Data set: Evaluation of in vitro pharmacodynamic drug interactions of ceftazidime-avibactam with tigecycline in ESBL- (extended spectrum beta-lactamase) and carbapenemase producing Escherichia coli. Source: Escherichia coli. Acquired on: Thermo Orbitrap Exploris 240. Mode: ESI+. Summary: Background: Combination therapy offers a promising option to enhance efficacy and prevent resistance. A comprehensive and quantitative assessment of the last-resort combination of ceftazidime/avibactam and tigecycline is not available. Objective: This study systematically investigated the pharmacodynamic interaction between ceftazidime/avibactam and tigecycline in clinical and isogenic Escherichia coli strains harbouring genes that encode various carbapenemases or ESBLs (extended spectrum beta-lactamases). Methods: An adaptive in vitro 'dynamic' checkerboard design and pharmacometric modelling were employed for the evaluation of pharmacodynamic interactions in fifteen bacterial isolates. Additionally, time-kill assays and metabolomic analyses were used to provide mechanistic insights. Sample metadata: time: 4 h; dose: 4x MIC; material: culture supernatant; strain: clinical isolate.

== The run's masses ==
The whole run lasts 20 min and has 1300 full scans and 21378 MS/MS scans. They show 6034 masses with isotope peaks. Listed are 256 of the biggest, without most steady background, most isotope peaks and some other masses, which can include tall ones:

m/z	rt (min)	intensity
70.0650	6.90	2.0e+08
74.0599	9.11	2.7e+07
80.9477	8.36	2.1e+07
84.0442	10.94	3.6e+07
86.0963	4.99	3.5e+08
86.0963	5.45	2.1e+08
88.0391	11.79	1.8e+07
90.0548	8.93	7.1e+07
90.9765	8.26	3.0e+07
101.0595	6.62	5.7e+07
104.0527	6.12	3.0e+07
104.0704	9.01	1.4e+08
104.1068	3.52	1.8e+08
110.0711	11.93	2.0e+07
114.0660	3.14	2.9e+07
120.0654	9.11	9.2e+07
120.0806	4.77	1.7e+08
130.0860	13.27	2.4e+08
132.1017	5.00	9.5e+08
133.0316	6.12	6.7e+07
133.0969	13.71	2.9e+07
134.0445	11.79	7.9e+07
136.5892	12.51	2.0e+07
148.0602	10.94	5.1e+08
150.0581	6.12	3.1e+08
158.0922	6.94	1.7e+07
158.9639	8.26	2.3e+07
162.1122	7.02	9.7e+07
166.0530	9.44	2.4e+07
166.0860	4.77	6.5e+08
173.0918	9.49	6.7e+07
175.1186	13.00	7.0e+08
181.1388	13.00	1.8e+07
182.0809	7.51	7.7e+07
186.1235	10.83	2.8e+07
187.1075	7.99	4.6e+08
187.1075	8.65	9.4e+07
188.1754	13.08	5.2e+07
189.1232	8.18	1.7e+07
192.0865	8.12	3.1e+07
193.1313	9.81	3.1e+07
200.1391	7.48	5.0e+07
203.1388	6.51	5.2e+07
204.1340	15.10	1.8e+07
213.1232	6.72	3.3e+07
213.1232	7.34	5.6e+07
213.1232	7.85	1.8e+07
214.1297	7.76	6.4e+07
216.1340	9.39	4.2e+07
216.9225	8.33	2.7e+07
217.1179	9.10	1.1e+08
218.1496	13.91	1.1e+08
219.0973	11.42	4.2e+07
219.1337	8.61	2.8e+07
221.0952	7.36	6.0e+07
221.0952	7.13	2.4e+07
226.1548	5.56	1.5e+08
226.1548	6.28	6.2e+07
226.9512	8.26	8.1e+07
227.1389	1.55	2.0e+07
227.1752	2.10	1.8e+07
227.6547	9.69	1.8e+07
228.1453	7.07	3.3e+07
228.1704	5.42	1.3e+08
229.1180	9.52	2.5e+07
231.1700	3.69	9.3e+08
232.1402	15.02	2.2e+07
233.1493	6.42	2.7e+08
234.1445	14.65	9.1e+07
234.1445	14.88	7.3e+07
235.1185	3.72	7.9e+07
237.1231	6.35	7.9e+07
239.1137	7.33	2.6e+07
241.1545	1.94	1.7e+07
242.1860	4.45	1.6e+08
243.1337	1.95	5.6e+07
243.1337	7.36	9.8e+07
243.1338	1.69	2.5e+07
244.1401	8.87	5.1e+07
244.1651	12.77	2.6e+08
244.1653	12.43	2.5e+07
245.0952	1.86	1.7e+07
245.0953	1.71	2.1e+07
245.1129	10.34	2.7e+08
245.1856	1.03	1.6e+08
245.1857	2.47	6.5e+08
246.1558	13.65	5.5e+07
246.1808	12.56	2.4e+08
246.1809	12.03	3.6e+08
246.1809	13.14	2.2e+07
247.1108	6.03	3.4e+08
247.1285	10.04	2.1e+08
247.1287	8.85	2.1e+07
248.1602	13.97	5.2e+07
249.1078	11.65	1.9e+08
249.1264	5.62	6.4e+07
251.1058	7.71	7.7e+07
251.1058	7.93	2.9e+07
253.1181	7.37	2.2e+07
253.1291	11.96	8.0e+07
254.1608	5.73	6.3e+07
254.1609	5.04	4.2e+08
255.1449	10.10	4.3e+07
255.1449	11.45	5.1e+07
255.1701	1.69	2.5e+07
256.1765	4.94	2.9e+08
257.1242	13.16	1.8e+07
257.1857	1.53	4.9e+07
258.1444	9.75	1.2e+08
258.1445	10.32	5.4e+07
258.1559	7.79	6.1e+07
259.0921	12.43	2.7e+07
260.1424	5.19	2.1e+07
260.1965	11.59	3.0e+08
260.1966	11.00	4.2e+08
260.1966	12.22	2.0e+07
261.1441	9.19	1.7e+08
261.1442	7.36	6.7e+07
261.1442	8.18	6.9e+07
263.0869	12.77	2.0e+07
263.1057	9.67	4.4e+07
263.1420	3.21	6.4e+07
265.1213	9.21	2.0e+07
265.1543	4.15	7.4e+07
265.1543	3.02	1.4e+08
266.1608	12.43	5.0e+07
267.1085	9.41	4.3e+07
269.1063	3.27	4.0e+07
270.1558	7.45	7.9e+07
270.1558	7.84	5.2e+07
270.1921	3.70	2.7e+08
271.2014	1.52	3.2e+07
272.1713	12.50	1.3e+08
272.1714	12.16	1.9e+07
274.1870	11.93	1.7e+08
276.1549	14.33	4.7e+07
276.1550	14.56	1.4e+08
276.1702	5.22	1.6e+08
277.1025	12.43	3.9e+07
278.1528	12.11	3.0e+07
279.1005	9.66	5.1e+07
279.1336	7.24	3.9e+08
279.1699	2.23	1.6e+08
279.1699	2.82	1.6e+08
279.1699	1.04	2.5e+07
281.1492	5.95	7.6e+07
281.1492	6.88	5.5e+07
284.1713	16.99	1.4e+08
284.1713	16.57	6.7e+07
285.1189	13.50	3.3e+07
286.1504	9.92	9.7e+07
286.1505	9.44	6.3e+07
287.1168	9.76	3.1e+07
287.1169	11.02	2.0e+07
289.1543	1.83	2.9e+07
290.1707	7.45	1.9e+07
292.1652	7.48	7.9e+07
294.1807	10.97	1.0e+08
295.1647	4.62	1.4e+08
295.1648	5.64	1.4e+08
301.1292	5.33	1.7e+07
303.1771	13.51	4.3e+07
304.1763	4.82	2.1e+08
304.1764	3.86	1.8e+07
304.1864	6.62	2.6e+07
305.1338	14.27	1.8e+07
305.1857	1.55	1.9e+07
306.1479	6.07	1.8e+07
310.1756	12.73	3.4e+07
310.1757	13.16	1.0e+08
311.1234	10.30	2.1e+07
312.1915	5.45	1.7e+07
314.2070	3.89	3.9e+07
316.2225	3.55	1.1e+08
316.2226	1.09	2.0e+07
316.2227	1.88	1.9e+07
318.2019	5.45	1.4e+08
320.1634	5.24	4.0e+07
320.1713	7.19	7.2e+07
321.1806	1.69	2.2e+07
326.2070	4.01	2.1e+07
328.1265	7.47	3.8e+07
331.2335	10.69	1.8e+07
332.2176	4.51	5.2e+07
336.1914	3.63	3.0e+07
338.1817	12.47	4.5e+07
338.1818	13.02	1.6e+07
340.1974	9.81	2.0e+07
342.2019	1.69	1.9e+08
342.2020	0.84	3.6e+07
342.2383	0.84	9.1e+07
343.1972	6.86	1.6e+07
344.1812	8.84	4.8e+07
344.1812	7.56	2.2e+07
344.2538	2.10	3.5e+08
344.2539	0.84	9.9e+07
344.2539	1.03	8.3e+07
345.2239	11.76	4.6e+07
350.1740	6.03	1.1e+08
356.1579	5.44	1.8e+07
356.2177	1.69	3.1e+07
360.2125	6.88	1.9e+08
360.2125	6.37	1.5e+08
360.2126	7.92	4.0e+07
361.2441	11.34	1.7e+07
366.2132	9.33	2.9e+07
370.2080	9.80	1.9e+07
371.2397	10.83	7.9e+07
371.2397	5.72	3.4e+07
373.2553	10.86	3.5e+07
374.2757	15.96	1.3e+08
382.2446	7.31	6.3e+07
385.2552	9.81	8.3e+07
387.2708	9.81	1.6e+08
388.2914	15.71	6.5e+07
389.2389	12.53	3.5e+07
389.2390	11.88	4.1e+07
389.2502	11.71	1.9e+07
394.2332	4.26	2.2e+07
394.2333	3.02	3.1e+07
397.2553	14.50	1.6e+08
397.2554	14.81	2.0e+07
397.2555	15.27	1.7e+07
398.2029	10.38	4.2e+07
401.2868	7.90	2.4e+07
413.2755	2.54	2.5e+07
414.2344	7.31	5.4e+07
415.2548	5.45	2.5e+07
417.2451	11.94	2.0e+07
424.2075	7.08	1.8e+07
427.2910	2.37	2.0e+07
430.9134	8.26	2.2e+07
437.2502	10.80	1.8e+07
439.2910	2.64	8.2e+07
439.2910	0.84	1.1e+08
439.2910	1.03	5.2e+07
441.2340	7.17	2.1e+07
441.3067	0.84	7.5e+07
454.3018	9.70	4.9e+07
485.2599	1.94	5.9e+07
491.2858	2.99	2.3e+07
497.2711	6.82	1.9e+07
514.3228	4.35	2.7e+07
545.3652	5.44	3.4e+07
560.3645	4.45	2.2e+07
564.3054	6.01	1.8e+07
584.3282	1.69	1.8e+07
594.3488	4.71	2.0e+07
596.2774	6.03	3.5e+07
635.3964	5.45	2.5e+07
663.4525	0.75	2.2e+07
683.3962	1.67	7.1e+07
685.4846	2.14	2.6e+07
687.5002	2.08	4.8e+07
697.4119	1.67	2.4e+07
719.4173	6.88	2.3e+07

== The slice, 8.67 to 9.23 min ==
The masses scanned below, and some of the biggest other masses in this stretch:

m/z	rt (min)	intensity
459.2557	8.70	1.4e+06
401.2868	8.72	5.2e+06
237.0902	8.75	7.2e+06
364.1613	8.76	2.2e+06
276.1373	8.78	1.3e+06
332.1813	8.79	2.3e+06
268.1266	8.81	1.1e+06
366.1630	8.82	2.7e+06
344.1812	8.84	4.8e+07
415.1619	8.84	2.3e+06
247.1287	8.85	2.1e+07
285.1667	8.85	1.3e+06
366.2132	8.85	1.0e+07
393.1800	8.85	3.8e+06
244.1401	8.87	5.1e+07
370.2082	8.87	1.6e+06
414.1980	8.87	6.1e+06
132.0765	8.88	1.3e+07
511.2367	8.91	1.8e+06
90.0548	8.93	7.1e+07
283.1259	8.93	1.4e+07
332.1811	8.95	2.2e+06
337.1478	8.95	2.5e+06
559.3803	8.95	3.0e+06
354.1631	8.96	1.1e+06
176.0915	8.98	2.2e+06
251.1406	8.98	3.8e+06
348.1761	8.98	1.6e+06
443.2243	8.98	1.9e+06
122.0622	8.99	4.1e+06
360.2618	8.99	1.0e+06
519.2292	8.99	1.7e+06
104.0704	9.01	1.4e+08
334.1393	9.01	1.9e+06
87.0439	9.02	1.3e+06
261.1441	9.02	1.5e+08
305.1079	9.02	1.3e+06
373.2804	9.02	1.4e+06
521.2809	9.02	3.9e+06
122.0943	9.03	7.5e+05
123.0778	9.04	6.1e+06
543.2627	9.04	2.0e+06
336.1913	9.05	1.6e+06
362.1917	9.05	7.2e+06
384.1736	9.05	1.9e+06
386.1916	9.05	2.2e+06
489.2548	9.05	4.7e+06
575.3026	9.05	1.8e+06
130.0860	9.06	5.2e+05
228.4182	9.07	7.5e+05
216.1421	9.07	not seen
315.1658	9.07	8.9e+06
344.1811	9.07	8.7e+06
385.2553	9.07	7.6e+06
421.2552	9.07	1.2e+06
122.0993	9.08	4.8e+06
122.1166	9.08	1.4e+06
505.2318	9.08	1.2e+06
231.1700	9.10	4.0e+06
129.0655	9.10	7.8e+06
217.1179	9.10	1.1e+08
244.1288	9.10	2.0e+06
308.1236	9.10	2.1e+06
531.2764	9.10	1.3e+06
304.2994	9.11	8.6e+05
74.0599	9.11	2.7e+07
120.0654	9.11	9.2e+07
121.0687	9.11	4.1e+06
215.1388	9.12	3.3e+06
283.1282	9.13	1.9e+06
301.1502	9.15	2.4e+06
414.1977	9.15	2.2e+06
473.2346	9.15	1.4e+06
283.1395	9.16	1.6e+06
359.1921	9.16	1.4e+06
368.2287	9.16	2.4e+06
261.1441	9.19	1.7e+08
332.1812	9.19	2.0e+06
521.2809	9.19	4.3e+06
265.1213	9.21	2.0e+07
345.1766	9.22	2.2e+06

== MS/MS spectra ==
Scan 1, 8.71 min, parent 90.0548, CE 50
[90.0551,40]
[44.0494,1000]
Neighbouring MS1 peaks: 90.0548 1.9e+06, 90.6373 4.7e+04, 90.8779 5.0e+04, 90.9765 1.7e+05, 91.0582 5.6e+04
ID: Composition C3H8NO2+; not identified further. Estimated probability 1.00.
Chance of each structure for C3H7NO2 [M+H]+: 0.05 Alanine, CC(N)C(=O)O; 0.04 Sarcosine, CNCC(=O)O; 0.04 beta-Alanine, NCCC(=O)O; 0.87 other
Fragment ions: 44.0494: C2H6N+ (loss of CH2O2); 90.0551: C3H8NO2+ (precursor)

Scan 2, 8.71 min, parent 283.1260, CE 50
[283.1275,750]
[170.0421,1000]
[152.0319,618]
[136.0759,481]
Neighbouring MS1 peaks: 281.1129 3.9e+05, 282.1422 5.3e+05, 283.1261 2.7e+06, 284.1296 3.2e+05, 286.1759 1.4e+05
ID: C11H20N2NaO5+; most likely C11H20N2O5 as [M+Na]+. No structure assigned. Estimated probability 0.99.
Chance of each structure for C11H20N2O5 [M+Na]+: 0.08 Leu-Glu, CC(C)CC(N)C(=O)NC(CCC(=O)O)C(=O)O; 0.03 Isoleucylglutamate, CCC(C)C(N)C(=O)NC(CCC(=O)O)C(=O)O; 0.89 other
Fragment ions: 136.0759: C8H10NO+; 152.0319: C5H7NNaO3+; 170.0421: C5H9NNaO4+; 283.1275: C11H20N2NaO5+ (precursor)

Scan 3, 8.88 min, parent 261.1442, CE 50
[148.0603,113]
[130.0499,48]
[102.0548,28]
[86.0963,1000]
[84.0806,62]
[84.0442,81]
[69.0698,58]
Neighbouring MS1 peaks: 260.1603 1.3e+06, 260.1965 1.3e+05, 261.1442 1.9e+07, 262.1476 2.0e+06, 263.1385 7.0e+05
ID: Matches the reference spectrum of Leu-Glu. Formula C11H20N2O5, ion [M+H]+, structure CC(C)CC(N)C(=O)NC(CCC(=O)O)C(=O)O. Could also be Isoleucylglutamate (CCC(C)C(N)C(=O)NC(CCC(=O)O)C(=O)O).
Fragment ions: 69.0698: C5H9+; 84.0442: C4H6NO+; 84.0806: C5H10N+; 86.0963: C5H12N+; 102.0548: C4H8NO2+; 130.0499: C5H8NO3+; 148.0603: C5H10NO4+

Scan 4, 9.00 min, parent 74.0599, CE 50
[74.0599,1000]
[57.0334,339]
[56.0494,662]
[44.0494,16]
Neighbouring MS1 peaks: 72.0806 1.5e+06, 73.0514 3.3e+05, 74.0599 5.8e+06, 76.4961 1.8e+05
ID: C3H8NO+; most likely C3H7NO as [M+H]+. No structure assigned. Estimated probability 0.92.
Chance of each structure for C3H7NO [M+H]+: 0.23 Aminoacetone, CC(=O)CN; 0.77 other
Fragment ions: 56.0494: C3H6N+ (loss of H2O); 57.0334: C3H5O+ (loss of NH3); 74.0599: C3H8NO+ (precursor)

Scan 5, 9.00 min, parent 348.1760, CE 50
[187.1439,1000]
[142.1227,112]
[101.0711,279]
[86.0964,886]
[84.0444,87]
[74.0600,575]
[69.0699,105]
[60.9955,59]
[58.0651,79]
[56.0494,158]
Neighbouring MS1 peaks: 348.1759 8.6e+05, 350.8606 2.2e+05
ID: [M+H]+ of C14H25N3O7; a weak lead is Thr-Ile-Asp, CCC(C)C(NC(=O)C(N)C(C)O)C(=O)NC(CC(=O)O)C(=O)O or something close to it. Estimated probability 0.59.
Fragment ions: 56.0494: C3H6N+; 58.0651: C3H8N+; 69.0699: C5H9+; 74.0600: C3H8NO+; 84.0444: C4H6NO+; 86.0964: C5H12N+; 101.0711: C4H9N2O+; 142.1227: C8H16NO+; 187.1439: C9H19N2O2+

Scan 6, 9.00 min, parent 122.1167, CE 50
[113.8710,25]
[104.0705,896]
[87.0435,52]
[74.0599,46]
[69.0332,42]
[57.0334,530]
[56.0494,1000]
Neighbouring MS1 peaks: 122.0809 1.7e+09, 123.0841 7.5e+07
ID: Not annotated. The spectrum may be mixed.

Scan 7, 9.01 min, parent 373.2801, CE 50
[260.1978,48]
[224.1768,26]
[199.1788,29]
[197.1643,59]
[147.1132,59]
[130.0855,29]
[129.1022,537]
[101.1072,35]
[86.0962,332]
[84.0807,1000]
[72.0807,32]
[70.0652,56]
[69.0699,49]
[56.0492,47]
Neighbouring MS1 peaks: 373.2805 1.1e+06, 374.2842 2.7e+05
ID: [M+H]+ of C18H36N4O4; a weak lead is Leu-Lys-Leu, CC(C)CC(N)C(=O)NC(CCCCN)C(=O)NC(CC(C)C)C(=O)O or something close to it. Estimated probability 0.53.
Fragment ions: 56.0492: C3H6N+; 69.0699: C5H9+; 70.0652: C4H8N+; 84.0807: C5H10N+; 86.0962: C5H12N+; 129.1022: C6H13N2O+; 147.1132: C6H15N2O2+; 197.1643: C11H21N2O+

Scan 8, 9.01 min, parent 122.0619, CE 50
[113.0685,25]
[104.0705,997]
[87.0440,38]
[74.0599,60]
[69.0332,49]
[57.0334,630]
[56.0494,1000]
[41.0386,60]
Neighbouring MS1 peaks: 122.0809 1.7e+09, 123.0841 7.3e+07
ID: By mass alone: 74.0599 C3H8NO+, 56.0494 C3H6N+, 41.0386 C3H5+. The spectrum may be mixed.

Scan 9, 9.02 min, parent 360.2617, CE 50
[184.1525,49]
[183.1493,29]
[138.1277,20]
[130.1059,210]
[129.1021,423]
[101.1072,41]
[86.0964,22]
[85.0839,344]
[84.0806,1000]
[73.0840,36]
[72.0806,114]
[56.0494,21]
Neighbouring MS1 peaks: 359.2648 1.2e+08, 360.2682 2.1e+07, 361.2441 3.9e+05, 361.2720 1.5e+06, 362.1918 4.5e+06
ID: By mass alone: 129.1021 C6H13N2O+, 84.0806 C5H10N+, 72.0806 C4H10N+. Possible markers: 84.0806 (lysine or pipecolate immonium). The spectrum may be mixed.

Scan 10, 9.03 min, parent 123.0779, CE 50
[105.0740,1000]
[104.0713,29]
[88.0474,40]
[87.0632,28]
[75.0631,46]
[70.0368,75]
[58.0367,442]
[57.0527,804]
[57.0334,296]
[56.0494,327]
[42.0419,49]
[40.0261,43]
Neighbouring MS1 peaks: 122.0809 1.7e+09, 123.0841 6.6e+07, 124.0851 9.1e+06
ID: By mass alone: 57.0334 C3H5O+, 56.0494 C3H6N+. The spectrum may be mixed.

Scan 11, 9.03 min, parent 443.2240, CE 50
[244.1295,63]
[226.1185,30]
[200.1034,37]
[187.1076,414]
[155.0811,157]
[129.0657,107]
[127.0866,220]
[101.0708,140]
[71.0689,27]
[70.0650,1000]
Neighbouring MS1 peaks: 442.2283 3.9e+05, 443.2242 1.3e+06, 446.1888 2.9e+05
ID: C18H31N6O7+; most likely C18H30N6O7 as [M+H]+. No structure assigned. Estimated probability 0.84.
Chance of each structure for C18H30N6O7 [M+H]+: 0.06 CC(N)C(=O)NCC(=O)NC(C)C(=O)NCC(=O)N1CCCC1C(=O)NC(C)C(=O)O (in silico); 0.05 CC(NC(=O)C1CCCN1C(=O)CNC(=O)C(C)NC(=O)C(C)NC(=O)CN)C(=O)O (in silico); 0.89 other
Fragment ions: 70.0650: C4H8N+; 101.0708: C4H9N2O+; 127.0866: C6H11N2O+; 129.0657: C5H9N2O2+; 155.0811: C7H11N2O2+; 187.1076: C8H15N2O3+; 244.1295: C10H18N3O4+

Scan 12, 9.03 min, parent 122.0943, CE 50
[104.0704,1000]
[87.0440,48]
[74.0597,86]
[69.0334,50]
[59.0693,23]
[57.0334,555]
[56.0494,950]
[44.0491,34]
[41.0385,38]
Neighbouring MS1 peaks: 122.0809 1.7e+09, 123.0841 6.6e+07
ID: By mass alone: 56.0494 C3H6N+. The spectrum may be mixed.

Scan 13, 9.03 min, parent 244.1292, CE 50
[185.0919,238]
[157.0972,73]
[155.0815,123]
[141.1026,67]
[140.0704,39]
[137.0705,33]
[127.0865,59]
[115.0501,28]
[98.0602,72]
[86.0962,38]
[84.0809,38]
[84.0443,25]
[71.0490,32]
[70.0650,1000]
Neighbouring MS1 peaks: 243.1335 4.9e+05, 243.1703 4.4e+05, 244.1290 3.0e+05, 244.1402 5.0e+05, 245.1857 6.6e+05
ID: [M+H]+ of C10H17N3O4; a weak lead is Pro-Gln, NC(=O)CCC(NC(=O)C1CCCN1)C(=O)O or something close to it. Estimated probability 0.62. The spectrum may be mixed.
Fragment ions: 70.0650: C4H8N+; 98.0602: C5H8NO+; 127.0865: C6H11N2O+; 141.1026: C7H13N2O+; 155.0815: C7H11N2O2+ (loss of C3H7NO2); 157.0972: C7H13N2O2+ (loss of C3H5NO2); 185.0919: C8H13N2O3+ (loss of C2H5NO)

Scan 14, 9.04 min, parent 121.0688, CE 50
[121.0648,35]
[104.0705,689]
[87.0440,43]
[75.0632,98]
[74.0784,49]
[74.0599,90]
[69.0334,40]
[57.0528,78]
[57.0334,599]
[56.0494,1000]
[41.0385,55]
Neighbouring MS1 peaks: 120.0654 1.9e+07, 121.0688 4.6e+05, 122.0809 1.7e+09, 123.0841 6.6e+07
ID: C4H10NO3+; most likely C4H9NO3 as [M+H]+. No structure assigned. What was isolated is the M+1 isotope of that ion. Estimated probability 0.87.

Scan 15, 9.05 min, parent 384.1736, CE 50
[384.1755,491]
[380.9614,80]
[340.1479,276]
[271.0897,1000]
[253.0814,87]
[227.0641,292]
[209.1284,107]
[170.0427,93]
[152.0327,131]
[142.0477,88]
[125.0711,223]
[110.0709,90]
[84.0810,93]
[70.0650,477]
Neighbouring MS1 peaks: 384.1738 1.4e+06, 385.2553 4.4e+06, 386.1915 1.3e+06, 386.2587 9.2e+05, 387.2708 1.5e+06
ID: [M+Na]+ of C15H27N3O7; a weak lead is Thr-Ile-Glu, CCC(C)C(NC(=O)C(N)C(C)O)C(=O)NC(CCC(=O)O)C(=O)O or something close to it. Estimated probability 0.51.
Fragment ions: 70.0650: C4H8N+; 84.0810: C5H10N+; 110.0709: C5H8N3+; 125.0711: C6H9N2O+; 142.0477: C4H9NNaO3+; 152.0327: C5H7NNaO3+; 170.0427: C5H9NNaO4+; 209.1284: C11H17N2O2+; 227.0641: C7H12N2NaO5+; 271.0897: C9H16N2NaO6+; 340.1479: C13H23N3NaO6+ (loss of C2H4O); 384.1755: C15H27N3NaO7+ (precursor)

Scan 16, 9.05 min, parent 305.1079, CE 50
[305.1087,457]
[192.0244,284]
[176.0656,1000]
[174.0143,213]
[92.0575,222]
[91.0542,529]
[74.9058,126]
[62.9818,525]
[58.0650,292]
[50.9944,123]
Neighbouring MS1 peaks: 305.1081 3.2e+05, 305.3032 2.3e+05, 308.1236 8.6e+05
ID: Appears at about the same time as scan 3, and together they fit one molecule, C11H20N2O5, as [M+H]+ there and [M+2Na-H]+ here. From this scan alone: Losses from the precursor: C5H7NO3 to 176.0656. By mass alone: 91.0542 C7H7+, 58.0650 C3H8N+. Possible markers: 91.0542 (benzyl or tropylium).

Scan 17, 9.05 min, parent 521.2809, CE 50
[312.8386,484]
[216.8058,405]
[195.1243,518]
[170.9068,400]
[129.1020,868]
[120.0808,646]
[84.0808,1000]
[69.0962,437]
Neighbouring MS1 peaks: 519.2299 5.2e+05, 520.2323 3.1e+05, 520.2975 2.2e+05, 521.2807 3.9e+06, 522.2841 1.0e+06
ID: Appears at about the same time as scan 3, and the two masses fit one molecule, C11H20N2O5, as [M+H]+ there and [2M+H]+ here. [2M+H]+ of C11H20N2O5; a weak lead is Leu-Glu, CC(C)CC(N)C(=O)NC(CCC(=O)O)C(=O)O or something close to it. Another ion of the same compound would help confirm this. Estimated probability 0.70.
Fragment ions: 84.0808: C5H10N+; 120.0808: C8H10N+; 129.1020: C6H13N2O+; 195.1243: C9H15N4O+

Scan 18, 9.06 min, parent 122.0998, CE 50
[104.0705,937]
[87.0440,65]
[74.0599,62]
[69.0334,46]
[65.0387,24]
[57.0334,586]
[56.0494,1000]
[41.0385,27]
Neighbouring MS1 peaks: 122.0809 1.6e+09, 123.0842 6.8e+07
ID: Unassigned. The spectrum may be mixed.

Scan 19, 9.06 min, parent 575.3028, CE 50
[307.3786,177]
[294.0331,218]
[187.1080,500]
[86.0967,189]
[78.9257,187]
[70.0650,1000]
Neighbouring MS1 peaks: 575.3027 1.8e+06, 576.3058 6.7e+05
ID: By mass alone: 86.0967 C5H12N+, 70.0650 C4H8N+. Possible markers: 86.0967 (leucine or isoleucine immonium), 70.0650 (proline immonium). Ranked ion formulas (unconfirmed): C34H44N2O4P+ 0.26.

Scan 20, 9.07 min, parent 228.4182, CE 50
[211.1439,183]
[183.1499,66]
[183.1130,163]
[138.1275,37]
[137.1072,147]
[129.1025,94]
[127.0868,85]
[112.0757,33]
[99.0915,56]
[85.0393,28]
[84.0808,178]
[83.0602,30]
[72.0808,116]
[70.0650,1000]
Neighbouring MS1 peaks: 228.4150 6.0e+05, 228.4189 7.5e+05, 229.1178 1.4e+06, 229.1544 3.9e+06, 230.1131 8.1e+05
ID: Not annotated. The spectrum may be mixed.

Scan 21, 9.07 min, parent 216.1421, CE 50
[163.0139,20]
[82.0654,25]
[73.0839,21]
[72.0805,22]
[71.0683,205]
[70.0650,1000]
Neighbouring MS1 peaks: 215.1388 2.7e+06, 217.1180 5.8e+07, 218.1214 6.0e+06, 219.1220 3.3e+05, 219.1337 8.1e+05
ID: Likely H-Pro-Val-OH, CC(C)C(NC(=O)C1CCCN1)C(=O)O or a close isomer (C10H18N2O3, [M+H]+). What was isolated is the M+1 isotope of that ion. Estimated probability 0.73.

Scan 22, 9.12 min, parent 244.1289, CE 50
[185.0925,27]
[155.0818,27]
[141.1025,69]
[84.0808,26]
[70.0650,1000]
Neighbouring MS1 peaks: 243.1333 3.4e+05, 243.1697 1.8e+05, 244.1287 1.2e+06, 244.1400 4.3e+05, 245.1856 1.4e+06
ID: C10H18N3O4+; most likely C10H17N3O4 as [M+H]+. No structure assigned. Estimated probability 0.99.
Chance of each structure for C10H17N3O4 [M+H]+: 0.21 Gly-Pro-Ala, CC(NC(=O)C1CCCN1C(=O)CN)C(=O)O; 0.05 Pro-Ala-Gly, CC(NC(=O)C1CCCN1)C(=O)NCC(=O)O; 0.74 other
Fragment ions: 70.0650: C4H8N+; 141.1025: C7H13N2O+

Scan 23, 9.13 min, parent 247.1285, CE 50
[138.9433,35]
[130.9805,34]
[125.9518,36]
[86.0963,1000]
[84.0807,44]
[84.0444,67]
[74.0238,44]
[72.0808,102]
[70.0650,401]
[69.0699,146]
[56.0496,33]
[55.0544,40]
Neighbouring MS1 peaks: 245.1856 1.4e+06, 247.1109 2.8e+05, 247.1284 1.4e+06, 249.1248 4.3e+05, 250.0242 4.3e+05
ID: C10H19N2O5+; most likely C10H18N2O5 as [M+H]+. No structure assigned. Estimated probability 0.97.
Chance of each structure for C10H18N2O5 [M+H]+: 0.46 Ile-Asp, CCC(C)C(N)C(=O)NC(CC(=O)O)C(=O)O; 0.06 Leu-Asp, CC(C)CC(N)C(=O)NC(CC(=O)O)C(=O)O; 0.48 other
Fragment ions: 69.0699: C5H9+; 70.0650: C4H8N+; 72.0808: C4H10N+; 74.0238: C2H4NO2+; 84.0444: C4H6NO+; 84.0807: C5H10N+; 86.0963: C5H12N+

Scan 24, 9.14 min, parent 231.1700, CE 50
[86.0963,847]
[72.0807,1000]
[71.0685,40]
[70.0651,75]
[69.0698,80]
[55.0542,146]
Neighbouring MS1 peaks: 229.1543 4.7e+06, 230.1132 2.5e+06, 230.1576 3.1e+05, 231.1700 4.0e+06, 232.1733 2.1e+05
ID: C11H23N2O3+; most likely C11H22N2O3 as [M+H]+. No structure assigned. Estimated probability 0.98.
Fragment ions: 55.0542: C4H7+; 69.0698: C5H9+; 70.0651: C4H8N+; 72.0807: C4H10N+; 86.0963: C5H12N+

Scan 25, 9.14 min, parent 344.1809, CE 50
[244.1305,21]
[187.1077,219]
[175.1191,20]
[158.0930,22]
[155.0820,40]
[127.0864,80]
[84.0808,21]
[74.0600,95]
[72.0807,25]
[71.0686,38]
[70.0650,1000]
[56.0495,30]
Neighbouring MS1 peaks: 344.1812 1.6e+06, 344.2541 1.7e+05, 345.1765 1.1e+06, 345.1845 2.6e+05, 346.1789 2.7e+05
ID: C15H26N3O6+; most likely C15H25N3O6 as [M+H]+. No structure assigned. Estimated probability 0.97.
Fragment ions: 70.0650: C4H8N+; 74.0600: C3H8NO+; 127.0864: C6H11N2O+; 155.0820: C7H11N2O2+; 187.1077: C8H15N2O3+

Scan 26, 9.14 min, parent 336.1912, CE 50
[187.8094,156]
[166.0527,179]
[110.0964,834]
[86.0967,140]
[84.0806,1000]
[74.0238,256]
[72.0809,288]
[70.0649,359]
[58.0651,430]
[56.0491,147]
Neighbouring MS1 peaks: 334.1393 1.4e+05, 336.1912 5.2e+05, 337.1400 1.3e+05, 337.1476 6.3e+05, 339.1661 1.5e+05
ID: C17H26N3O4+; most likely C17H25N3O4 as [M+H]+. No structure assigned. Estimated probability 0.80.
Fragment ions: 56.0491: C3H6N+; 58.0651: C3H8N+; 70.0649: C4H8N+; 72.0809: C4H10N+; 74.0238: C2H4NO2+; 84.0806: C5H10N+; 86.0967: C5H12N+; 110.0964: C7H12N+; 166.0527: C11H6N2+•

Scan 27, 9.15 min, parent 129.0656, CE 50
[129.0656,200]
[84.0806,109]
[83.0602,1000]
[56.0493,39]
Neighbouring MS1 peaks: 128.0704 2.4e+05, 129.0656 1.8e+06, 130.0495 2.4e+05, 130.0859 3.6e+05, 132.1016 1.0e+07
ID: Composition C5H9N2O2+; not identified further. Estimated probability 1.00.
Fragment ions: 83.0602: C4H7N2+ (loss of CH2O2); 129.0656: C5H9N2O2+ (precursor)

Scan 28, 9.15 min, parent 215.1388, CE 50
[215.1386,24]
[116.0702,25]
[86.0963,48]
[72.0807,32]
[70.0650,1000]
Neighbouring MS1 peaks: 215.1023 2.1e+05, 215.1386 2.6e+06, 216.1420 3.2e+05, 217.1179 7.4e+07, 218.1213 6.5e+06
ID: Composition C10H19N2O3+; not identified further. Estimated probability 1.00. Class: Carboxylic acids and derivatives.
Fragment ions: 70.0650: C4H8N+; 86.0963: C5H12N+; 215.1386: C10H19N2O3+ (precursor)

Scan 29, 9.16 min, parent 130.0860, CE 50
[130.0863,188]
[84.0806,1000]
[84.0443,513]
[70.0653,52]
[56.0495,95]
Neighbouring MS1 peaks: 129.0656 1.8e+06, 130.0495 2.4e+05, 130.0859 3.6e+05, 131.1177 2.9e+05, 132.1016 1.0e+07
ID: Composition C6H12NO2+; not identified further. Possibly formed in the source. Estimated probability 1.00.
Fragment ions: 56.0495: C3H6N+ (loss of C3H6O2); 70.0653: C4H8N+ (loss of C2H4O2); 84.0443: C4H6NO+ (loss of C2H6O); 84.0806: C5H10N+ (loss of CH2O2); 130.0863: C6H12NO2+ (precursor)

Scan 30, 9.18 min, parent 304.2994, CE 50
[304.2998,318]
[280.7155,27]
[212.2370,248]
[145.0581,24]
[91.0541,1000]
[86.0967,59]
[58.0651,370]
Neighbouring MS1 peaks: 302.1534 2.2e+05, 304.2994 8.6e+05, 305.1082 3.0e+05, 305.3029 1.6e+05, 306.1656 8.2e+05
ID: Composition C21H38N+; not identified further. Estimated probability 1.00. Class: Benzene and substituted derivatives.
Fragment ions: 58.0651: C3H8N+; 86.0967: C5H12N+; 91.0541: C7H7+; 212.2370: C14H30N+ (loss of C7H8); 304.2998: C21H38N+ (precursor)

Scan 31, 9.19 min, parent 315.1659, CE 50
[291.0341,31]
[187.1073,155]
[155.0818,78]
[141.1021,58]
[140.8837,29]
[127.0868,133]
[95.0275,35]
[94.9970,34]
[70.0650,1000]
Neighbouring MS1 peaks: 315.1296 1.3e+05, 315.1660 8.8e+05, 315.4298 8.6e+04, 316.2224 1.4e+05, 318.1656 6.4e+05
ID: C13H23N4O5+; most likely C13H22N4O5 as [M+H]+. No structure assigned. Estimated probability 0.99.
Chance of each structure for C13H22N4O5 [M+H]+: 0.21 CC(N)C(=O)NCC(=O)N1CCCC1C(=O)NC(C)C(=O)O (in silico); 0.79 other
Fragment ions: 70.0650: C4H8N+; 127.0868: C6H11N2O+; 141.1021: C7H13N2O+; 155.0818: C7H11N2O2+; 187.1073: C8H15N2O3+

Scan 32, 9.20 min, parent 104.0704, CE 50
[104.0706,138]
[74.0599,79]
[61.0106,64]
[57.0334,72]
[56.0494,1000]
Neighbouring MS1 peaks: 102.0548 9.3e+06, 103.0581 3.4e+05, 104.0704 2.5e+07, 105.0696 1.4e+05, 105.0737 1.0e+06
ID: Composition C4H10NO2+; not identified further. Estimated probability 1.00.
Fragment ions: 56.0494: C3H6N+ (loss of CH4O2); 57.0334: C3H5O+ (loss of CH5NO); 74.0599: C3H8NO+ (loss of CH2O); 104.0706: C4H10NO2+ (precursor)

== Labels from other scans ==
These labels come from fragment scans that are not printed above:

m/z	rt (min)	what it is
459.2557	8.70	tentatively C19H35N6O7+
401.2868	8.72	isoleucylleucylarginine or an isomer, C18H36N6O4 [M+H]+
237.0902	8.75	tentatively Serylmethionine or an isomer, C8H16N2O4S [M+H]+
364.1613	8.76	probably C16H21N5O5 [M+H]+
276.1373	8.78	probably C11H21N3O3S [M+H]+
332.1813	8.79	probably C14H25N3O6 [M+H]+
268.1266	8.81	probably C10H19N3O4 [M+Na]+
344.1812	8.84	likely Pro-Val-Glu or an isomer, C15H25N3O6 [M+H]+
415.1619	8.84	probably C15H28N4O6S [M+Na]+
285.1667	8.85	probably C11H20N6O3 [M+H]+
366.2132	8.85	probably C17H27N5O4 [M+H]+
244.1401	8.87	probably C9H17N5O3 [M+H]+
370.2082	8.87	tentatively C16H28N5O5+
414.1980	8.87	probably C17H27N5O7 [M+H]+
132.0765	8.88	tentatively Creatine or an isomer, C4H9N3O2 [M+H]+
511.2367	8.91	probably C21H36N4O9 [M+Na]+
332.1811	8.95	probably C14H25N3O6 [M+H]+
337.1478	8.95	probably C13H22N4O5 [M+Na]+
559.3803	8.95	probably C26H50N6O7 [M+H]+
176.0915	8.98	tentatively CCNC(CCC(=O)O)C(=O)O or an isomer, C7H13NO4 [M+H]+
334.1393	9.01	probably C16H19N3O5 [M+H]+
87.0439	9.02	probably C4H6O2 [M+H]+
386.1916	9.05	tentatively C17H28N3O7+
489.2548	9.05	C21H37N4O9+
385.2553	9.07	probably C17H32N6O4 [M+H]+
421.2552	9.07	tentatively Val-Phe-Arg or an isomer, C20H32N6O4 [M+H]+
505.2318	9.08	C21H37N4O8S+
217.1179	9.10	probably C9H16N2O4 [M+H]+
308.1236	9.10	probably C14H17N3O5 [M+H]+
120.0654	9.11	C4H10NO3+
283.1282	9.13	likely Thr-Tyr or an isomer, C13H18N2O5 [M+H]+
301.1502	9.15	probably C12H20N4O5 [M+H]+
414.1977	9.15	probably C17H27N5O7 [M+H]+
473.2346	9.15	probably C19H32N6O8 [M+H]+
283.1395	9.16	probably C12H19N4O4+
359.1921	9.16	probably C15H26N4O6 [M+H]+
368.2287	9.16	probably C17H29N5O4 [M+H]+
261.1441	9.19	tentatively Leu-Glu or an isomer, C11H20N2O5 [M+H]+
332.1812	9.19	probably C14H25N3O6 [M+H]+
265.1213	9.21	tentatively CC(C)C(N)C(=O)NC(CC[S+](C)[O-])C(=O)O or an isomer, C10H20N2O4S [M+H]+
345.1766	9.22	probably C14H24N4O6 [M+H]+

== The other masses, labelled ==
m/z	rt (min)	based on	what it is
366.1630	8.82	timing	probably [M+Na]+ of the molecule that gives 344.1812 (likely Pro-Val-Glu or an isomer)
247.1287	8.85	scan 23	probably C10H18N2O5 [M+H]+
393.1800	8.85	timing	probably [M+H]+ of the molecule that gives 415.1619 (C15H28N4O6S)
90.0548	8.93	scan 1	C3H8NO2+
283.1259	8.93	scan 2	probably C11H20N2O5 [M+Na]+
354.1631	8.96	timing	probably [M+Na]+ of the molecule that gives 332.1811 (C14H25N3O6)
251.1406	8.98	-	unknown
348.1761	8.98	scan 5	tentatively Thr-Ile-Asp or an isomer, C14H25N3O7 [M+H]+
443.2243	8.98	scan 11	probably C18H30N6O7 [M+H]+
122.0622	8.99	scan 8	unknown
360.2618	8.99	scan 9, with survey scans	probably an isotope peak of 359.2648
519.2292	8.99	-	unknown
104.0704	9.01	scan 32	C4H10NO2+
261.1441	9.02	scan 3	putatively Leu-Glu or an isomer, C11H20N2O5 [M+H]+
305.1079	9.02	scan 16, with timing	probably [M+2Na-H]+ of the molecule that gives 261.1441 (putatively Leu-Glu or an isomer)
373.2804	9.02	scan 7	tentatively Leu-Lys-Leu or an isomer, C18H36N4O4 [M+H]+
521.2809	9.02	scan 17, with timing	probably [2M+H]+ of the molecule that gives 261.1441 (putatively Leu-Glu or an isomer)
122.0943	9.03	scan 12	unknown
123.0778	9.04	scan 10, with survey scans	probably an isotope peak of 122.0809
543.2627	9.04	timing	probably [2M+Na]+ of the molecule that gives 261.1441 (putatively Leu-Glu or an isomer)
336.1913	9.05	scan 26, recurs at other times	probably C17H25N3O4 [M+H]+ (perhaps background, or a peak's tail)
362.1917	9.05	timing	probably [M+H]+ of the molecule that gives 384.1736 (tentatively Thr-Ile-Glu or an isomer)
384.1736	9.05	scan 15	tentatively Thr-Ile-Glu or an isomer, C15H27N3O7 [M+Na]+
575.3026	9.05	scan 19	unknown
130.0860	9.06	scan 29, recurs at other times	C6H12NO2+ (perhaps background, or a peak's tail)
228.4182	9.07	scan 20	unknown
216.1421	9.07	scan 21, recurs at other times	perhaps an isotope peak of C10H19N2O3+ (not in the survey scan, so doubtful) (perhaps background, or a peak's tail)
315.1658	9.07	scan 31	probably C13H22N4O5 [M+H]+
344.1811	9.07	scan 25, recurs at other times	probably C15H25N3O6 [M+H]+ (perhaps background, or a peak's tail)
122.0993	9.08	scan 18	unknown
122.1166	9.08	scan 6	unknown
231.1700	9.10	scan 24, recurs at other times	probably C11H22N2O3 [M+H]+ (perhaps background, or a peak's tail)
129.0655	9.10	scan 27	C5H9N2O2+
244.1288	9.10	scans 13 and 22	tentatively Pro-Gln or an isomer, C10H17N3O4 [M+H]+ (the spectrum may be mixed)
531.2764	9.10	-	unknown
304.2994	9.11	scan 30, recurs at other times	C21H38N+ (perhaps background, or a peak's tail)
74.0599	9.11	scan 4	probably C3H7NO [M+H]+
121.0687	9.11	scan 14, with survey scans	probably an isotope peak of 120.0654
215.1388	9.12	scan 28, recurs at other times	C10H19N2O3+ (perhaps background, or a peak's tail)
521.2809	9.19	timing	probably [2M+H]+ of the molecule that gives 261.1441 (tentatively Leu-Glu or an isomer)

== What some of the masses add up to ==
- At 8.84 min, 2 masses probably come from one molecule, likely Pro-Val-Glu or an isomer (C15H25N3O6): 344.1812 [M+H]+ and 366.1630 [M+Na]+.
- At 8.84 min, 2 masses probably come from one molecule, C15H28N4O6S: 415.1619 [M+Na]+ and 393.1800 [M+H]+.
- At 8.95 min, 2 masses probably come from one molecule, C14H25N3O6: 332.1811 [M+H]+ and 354.1631 [M+Na]+.
- At 9.02 min, 4 masses probably come from one molecule, putatively Leu-Glu or an isomer (C11H20N2O5): 261.1441 [M+H]+, 305.1079 [M+2Na-H]+, 521.2809 [2M+H]+ and 543.2627 [2M+Na]+.
- At 9.05 min, 2 masses probably come from one molecule, tentatively Thr-Ile-Glu or an isomer (C15H27N3O7): 384.1736 [M+Na]+ and 362.1917 [M+H]+.
- At 9.19 min, 2 masses probably come from one molecule, tentatively Leu-Glu or an isomer (C11H20N2O5): 261.1441 [M+H]+ and 521.2809 [2M+H]+.